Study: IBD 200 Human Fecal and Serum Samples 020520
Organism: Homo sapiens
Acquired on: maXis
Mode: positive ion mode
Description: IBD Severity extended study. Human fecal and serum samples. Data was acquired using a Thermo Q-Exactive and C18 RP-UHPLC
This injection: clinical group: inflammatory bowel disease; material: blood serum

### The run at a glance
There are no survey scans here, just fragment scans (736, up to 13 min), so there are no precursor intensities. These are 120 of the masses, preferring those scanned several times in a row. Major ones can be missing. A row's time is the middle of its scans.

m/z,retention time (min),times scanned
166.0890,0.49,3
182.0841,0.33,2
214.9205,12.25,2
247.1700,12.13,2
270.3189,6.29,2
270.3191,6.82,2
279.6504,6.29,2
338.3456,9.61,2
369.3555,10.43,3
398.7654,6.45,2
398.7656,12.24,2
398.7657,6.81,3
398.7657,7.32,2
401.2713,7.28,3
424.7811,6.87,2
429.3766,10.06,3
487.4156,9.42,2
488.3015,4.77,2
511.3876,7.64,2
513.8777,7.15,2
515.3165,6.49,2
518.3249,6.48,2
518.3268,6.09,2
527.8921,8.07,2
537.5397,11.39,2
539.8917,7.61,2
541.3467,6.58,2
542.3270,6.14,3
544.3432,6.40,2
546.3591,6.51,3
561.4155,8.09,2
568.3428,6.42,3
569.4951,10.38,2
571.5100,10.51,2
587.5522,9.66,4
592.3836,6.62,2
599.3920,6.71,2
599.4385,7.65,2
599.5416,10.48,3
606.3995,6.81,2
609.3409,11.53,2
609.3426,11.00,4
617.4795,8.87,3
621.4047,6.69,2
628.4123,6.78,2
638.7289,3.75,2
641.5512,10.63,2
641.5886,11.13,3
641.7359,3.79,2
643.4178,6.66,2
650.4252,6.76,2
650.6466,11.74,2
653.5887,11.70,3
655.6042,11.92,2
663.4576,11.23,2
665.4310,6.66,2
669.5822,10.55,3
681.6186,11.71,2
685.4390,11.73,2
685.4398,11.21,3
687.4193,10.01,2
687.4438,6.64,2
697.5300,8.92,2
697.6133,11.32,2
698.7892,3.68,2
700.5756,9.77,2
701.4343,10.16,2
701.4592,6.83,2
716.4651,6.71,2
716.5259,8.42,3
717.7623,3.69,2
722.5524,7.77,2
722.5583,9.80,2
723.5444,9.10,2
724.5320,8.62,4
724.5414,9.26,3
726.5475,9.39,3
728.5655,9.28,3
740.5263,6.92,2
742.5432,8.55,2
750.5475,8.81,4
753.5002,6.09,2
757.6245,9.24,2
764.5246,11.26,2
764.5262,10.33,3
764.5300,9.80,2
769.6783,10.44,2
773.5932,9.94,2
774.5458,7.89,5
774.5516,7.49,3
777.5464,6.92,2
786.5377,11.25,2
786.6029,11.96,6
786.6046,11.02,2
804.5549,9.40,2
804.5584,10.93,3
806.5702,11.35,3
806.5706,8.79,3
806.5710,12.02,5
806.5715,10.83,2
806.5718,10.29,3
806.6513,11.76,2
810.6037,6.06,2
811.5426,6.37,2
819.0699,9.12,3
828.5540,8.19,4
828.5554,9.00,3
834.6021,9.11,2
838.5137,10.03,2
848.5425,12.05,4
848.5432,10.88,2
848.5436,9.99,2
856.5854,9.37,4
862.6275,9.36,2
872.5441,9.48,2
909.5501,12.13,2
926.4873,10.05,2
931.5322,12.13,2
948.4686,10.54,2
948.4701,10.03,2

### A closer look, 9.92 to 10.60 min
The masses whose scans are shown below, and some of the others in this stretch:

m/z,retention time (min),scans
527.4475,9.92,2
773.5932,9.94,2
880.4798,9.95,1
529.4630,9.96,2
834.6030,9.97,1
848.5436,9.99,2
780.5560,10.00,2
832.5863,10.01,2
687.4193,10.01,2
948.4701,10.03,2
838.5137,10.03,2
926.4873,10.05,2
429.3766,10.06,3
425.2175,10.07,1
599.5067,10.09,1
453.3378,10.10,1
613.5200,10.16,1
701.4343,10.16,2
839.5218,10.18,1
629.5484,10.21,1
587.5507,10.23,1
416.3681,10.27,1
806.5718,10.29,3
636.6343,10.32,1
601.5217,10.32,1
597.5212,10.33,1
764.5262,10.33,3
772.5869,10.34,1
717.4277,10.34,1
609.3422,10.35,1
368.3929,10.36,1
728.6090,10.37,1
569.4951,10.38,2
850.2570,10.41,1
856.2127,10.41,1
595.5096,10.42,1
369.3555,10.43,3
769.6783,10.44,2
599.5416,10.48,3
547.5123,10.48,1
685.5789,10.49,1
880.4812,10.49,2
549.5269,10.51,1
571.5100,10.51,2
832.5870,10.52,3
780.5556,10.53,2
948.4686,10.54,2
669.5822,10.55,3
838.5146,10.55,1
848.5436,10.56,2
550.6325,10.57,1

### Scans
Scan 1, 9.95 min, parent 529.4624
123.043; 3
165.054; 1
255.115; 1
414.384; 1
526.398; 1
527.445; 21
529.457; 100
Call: Formula candidates: C35H61O3+, score 0.42. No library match.

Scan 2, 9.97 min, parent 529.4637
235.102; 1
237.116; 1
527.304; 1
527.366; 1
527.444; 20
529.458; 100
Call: Formula candidates: C35H61O3+, score 0.31. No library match.

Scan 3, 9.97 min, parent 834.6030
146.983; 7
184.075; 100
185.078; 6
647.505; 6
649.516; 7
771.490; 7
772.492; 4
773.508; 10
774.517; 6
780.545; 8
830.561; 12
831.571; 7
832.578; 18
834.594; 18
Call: Lipid PC 40:6 (C48H84NO8P, [M+H]+); chains and positions are not fixed. (p = 0.93).
Peak formulas, by exact mass:
  184.075 C12H10NO+
  834.594 precursor

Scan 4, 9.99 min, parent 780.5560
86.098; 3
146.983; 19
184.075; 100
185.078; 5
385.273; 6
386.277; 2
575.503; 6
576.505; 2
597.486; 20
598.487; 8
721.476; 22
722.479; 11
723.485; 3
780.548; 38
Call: Tentative composition C42H80NNaO8P+. (p = 0.62).
Peak formulas, by exact mass:
  184.075 C12H10NO+
  721.476 C39H71NaO8P+ loss of C3H9N
  780.548 precursor

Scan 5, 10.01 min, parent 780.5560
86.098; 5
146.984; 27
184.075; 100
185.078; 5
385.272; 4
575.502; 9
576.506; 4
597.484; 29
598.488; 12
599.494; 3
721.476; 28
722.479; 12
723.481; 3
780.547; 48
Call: Tentative composition C42H80NNaO8P+. (p = 0.62). Likely class: Glycerophospholipids.
Peak formulas, by exact mass:
  146.984 C4H4O4P+
  184.075 C12H10NO+
  721.476 C39H71NaO8P+ loss of C3H9N
  780.547 precursor

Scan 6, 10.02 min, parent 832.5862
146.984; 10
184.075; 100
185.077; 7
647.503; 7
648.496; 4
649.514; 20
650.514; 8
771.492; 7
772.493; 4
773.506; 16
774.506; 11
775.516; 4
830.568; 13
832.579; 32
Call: Tentative composition C46H84NNaO8P+. (p = 0.61). Likely class: Glycerophospholipids.
Peak formulas, by exact mass:
  146.984 C4H4O4P+
  184.075 C12H10NO+
  773.506 C43H75NaO8P+ loss of C3H9N
  774.506 C42H74NNaO8P+ loss of C4H10
  832.579 precursor

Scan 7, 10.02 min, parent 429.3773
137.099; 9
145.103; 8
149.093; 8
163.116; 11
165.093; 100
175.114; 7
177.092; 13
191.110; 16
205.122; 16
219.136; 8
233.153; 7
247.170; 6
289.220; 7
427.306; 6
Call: Composition C29H49O2+; not identified further. This scan alone may not settle the call.

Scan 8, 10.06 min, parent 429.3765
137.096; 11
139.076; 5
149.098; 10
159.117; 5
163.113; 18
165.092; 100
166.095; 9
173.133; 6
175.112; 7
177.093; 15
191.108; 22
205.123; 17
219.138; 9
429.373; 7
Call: Composition C29H49O2+; not identified further. This scan alone may not settle the call.

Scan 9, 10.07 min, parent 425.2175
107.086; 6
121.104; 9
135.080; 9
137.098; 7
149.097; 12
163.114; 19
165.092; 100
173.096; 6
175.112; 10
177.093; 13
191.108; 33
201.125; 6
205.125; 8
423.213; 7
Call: Low-mass fragments fit 149.097 C10H13O+, 107.086 C8H11+. No confident formula. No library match.

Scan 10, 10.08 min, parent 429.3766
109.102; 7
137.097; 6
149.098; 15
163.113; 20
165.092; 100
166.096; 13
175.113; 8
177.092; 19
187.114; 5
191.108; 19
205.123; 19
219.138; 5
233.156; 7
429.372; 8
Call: Composition C29H49O2+; not identified further. This scan alone may not settle the call.

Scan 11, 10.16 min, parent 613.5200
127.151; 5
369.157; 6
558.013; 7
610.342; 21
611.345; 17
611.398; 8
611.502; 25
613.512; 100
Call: Tentative composition C38H70NaO4+.

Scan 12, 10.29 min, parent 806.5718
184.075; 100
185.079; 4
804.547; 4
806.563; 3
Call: phosphatidylcholine; PC 38:6; C46H80NO8P; [M+H]+.
Peak formulas, by exact mass:
  184.075 C12H10NO+
  806.563 precursor

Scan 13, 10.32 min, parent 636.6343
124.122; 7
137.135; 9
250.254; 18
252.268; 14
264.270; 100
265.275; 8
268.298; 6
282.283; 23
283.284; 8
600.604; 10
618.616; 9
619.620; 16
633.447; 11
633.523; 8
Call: A weak lead: Cer 41:1;O2, C41H81NO3, [M+H]+. This scan alone may not settle the call. (p = 0.51).
Peak formulas, by exact mass:
  250.254 C17H32N+
  252.268 C17H34N+
  264.270 C18H34N+
  268.298 C18H38N+
  600.604 C41H78NO+ loss of 2 H2O
  618.616 C41H80NO2+ loss of H2O

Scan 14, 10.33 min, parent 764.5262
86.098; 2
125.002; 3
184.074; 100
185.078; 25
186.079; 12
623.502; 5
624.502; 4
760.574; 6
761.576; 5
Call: Composition C43H75NO8P+; not identified further. (p = 0.99).
Peak formulas, by exact mass:
  623.502 C41H67O4+ loss of C2H8NO4P

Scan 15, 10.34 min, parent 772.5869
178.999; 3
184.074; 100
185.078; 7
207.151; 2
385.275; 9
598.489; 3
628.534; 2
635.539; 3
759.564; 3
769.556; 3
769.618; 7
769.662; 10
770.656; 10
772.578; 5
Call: Composition C43H83NO8P+; not identified further. (p = 0.93). Likely class: Glycerophospholipids.
Peak formulas, by exact mass:
  184.074 C5H15NO4P+
  385.275 C25H37O3+
  772.578 precursor

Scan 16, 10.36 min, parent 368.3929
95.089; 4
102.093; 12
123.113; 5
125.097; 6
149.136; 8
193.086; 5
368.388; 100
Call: Tentative composition C24H50NO+. This scan alone may not settle the call.

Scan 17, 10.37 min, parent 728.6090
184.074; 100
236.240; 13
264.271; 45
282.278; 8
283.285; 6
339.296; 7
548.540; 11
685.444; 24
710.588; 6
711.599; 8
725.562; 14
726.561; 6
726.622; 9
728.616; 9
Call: Lipid: HexCer 18:1;O2/18:0 (C42H81NO8, [M+H]+).
Peak formulas, by exact mass:
  282.278 C18H36NO+
  548.540 C36H70NO2+ loss of C6H12O6
  710.588 C42H80NO7+ loss of H2O

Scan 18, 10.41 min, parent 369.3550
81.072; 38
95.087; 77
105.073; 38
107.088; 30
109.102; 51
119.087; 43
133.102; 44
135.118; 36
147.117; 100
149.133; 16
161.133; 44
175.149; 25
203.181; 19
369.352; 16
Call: Composition C27H45+; not identified further. This scan alone may not settle the call.

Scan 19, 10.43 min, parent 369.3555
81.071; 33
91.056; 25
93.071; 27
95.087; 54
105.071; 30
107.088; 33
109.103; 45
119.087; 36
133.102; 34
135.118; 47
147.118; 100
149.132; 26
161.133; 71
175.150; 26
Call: Tentative composition C27H45+. This scan alone may not settle the call.

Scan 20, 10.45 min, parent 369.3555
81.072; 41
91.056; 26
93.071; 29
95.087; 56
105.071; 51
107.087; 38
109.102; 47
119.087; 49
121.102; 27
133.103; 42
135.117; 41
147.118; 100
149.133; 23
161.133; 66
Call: Composition C27H45+; not identified further. This scan alone may not settle the call.

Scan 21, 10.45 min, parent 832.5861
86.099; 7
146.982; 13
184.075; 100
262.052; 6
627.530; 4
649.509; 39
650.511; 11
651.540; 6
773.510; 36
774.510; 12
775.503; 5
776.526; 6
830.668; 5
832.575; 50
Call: Tentative composition C46H84NNaO8P+. (p = 0.61).
Peak formulas, by exact mass:
  146.982 C2H5NaO4P+
  773.510 C43H75NaO8P+ loss of C3H9N
  832.575 precursor

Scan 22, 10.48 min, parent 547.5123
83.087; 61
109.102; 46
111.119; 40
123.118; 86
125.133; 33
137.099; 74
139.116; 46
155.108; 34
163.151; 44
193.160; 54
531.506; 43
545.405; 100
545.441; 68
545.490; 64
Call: Tentative composition C36H67O3+. Some main peaks are unassigned, so the spectrum may be mixed.

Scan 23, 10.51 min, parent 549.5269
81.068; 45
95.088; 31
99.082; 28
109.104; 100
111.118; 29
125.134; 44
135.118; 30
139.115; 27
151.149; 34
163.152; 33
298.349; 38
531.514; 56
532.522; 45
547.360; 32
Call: Precursor loses H2O to 531.514. Low-mass fragments fit 111.118 C8H15+. No confident formula. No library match.

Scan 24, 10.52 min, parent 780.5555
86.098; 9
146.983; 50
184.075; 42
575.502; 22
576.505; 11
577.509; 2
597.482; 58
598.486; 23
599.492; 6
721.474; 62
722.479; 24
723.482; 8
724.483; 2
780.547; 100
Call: Composition C42H80NNaO8P+; not identified further. (p = 0.98). Likely class: Glycerophospholipids.
Peak formulas, by exact mass:
  146.983 C4H4O4P+
  721.474 C39H71NaO8P+ loss of C3H9N
  780.547 precursor

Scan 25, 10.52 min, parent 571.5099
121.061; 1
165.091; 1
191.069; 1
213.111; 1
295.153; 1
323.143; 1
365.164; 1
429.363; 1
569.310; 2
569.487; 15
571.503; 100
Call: Formula candidates: C33H67N2O5+, score 0.28. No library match.

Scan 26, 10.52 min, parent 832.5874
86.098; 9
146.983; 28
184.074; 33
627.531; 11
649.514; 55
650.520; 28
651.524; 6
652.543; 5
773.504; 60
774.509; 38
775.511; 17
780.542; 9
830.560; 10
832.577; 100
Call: Tentative composition C46H84NNaO8P+. (p = 0.61).
Peak formulas, by exact mass:
  146.983 C4H4O4P+
  773.504 C43H75NaO8P+ loss of C3H9N
  832.577 precursor

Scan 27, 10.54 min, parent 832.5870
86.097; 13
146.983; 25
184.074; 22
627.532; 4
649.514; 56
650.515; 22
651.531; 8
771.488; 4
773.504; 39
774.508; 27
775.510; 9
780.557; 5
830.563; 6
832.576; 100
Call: Tentative composition C46H84NNaO8P+. (p = 0.61).
Peak formulas, by exact mass:
  86.097 C5H12N+
  146.983 C2H5NaO4P+
  773.504 C43H75NaO8P+ loss of C3H9N
  774.508 C42H74NNaO8P+ loss of C4H10
  780.557 C44H79NO8P+ loss of C2H5Na
  832.576 precursor

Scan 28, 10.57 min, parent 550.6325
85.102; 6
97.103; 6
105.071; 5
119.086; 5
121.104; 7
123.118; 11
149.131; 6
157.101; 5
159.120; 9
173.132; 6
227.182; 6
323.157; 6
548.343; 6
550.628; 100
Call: Tentative composition C38H80N+. This scan alone may not settle the call.

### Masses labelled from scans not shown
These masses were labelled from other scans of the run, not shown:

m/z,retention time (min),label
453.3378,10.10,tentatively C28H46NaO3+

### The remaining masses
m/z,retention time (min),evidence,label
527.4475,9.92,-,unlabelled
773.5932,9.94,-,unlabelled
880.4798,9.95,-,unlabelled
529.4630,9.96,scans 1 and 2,unlabelled
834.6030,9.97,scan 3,"PC 40:6, C48H84NO8P [M+H]+"
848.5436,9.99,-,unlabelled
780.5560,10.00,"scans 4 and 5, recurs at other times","tentatively C42H80NNaO8P+ (perhaps background, or a peak's tail)"
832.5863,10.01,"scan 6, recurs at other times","tentatively C46H84NNaO8P+ (perhaps background, or a peak's tail)"
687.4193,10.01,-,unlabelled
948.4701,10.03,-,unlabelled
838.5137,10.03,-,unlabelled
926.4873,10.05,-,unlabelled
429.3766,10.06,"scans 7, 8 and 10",probably C29H49O2+
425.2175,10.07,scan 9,unlabelled
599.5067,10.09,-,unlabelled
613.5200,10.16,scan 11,tentatively C38H70NaO4+
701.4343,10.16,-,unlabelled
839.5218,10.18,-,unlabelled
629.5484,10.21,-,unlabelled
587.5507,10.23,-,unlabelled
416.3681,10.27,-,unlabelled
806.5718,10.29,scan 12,"PC 38:6, C46H80NO8P [M+H]+"
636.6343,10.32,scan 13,"tentatively Cer 41:1;O2, C41H81NO3 [M+H]+"
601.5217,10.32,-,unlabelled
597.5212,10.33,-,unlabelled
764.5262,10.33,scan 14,C43H75NO8P+
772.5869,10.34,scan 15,C43H83NO8P+
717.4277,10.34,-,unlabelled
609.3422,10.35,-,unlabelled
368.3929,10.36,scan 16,tentatively C24H50NO+
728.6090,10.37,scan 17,"HexCer 18:1;O2/18:0, C42H81NO8 [M+H]+"
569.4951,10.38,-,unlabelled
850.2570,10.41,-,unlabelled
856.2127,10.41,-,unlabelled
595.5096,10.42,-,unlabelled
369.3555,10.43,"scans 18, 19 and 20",probably C27H45+
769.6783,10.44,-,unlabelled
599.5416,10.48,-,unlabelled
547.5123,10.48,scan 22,tentatively C36H67O3+ (the spectrum may be mixed)
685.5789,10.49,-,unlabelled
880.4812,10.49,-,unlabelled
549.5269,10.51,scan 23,unlabelled
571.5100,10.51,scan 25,unlabelled
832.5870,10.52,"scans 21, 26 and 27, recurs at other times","tentatively C46H84NNaO8P+ (perhaps background, or a peak's tail)"
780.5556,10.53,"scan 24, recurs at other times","C42H80NNaO8P+ (perhaps background, or a peak's tail)"
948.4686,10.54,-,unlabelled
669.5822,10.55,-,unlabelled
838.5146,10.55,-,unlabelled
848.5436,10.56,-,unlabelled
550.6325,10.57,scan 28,tentatively C38H80N+